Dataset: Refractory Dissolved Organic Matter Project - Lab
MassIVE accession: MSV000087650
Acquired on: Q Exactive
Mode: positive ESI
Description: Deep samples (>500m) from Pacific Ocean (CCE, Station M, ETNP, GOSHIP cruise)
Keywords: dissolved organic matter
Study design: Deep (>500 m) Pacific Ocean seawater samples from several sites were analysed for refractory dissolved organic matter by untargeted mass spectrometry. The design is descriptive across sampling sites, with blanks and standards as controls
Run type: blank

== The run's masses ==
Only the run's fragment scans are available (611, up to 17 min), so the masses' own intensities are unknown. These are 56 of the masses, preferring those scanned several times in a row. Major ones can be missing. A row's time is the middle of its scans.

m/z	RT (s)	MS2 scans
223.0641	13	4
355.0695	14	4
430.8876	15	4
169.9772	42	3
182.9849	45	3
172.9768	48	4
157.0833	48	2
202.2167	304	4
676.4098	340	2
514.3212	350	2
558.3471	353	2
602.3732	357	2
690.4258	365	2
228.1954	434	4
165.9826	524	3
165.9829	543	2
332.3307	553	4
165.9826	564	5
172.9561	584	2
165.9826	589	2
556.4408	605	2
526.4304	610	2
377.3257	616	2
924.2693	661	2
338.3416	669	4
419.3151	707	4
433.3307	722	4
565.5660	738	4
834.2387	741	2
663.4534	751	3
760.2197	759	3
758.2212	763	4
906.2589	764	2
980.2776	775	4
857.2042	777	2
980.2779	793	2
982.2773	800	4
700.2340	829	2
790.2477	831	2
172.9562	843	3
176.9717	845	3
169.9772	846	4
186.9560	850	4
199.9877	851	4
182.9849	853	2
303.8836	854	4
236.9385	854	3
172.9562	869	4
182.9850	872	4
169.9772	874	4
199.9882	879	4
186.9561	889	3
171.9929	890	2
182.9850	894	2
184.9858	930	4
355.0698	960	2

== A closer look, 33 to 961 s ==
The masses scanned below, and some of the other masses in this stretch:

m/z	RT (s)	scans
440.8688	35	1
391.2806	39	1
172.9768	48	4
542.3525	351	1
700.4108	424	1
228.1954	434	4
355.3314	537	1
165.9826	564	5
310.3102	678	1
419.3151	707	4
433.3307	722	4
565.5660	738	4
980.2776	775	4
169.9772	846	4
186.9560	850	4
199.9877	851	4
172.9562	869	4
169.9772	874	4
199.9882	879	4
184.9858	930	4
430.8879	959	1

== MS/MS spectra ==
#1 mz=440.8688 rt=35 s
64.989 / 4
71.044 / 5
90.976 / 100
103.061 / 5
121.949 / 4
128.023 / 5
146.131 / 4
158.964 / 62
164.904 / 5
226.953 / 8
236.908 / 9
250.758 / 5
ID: Reads as inorganic or metal-containing ion.

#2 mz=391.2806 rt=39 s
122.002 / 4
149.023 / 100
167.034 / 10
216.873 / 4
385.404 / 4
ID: Ion formula probably C22H40NaO4+.

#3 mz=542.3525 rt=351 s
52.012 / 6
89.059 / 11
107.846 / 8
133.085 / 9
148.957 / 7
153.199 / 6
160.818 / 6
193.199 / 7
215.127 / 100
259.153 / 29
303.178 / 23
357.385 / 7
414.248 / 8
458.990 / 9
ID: Low-mass fragments fit 133.085 C6H13O3+, 89.059 C4H9O2+.

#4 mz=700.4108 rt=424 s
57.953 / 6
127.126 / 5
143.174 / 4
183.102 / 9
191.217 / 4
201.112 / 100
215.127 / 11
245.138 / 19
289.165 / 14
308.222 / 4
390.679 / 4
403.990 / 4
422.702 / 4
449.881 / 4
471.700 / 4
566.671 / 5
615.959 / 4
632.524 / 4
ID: Tentative formulas, best first: C32H62NO15+ 0.26.

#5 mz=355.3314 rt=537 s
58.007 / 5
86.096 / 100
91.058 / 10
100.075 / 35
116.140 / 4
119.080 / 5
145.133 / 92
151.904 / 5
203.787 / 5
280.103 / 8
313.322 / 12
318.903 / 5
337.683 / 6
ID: Fragments: 313.322 C19H41N2O+, 145.133 C7H17N2O+, 100.075 C5H10NO+, 86.096 C5H12N+. C21H43N2O2+; most likely C21H42N2O2 as [M+H]+. No structure assigned. Class: Carboximidic acids and derivatives.
Chance of each structure for C21H42N2O2 [M+H]+: CCCCCCCCCCCCCC(=O)NCCCCCNC(C)=O (in silico), p=0.20; other, p=0.80

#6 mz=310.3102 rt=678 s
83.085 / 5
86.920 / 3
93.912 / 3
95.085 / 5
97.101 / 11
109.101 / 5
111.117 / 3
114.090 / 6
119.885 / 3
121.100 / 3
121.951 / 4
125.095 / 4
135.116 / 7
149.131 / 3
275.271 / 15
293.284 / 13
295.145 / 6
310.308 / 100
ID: Ion formula C20H40NO+; adduct and structure open.

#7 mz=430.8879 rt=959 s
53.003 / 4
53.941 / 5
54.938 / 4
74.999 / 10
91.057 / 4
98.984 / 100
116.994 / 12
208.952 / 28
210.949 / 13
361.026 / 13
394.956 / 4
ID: Reads as inorganic or metal-containing ion.

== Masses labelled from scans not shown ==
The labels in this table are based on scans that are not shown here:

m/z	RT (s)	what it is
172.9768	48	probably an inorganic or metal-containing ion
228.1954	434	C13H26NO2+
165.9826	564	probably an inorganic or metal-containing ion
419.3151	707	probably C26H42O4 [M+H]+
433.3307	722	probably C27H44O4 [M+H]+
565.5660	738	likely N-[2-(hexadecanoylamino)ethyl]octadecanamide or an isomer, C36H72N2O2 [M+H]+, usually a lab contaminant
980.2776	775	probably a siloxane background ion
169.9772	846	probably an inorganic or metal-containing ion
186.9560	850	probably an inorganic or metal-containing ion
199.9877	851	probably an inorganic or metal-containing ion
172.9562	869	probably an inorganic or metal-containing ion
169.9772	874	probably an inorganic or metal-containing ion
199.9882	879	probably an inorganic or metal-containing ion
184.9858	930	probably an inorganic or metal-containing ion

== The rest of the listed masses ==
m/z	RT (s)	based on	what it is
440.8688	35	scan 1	probably an inorganic or metal-containing ion
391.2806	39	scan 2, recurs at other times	tentatively C22H40NaO4+ (perhaps background, or a peak's tail)
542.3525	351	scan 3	not assigned
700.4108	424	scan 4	not assigned
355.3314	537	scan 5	probably C21H42N2O2 [M+H]+
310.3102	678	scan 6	C20H40NO+
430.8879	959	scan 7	probably an inorganic or metal-containing ion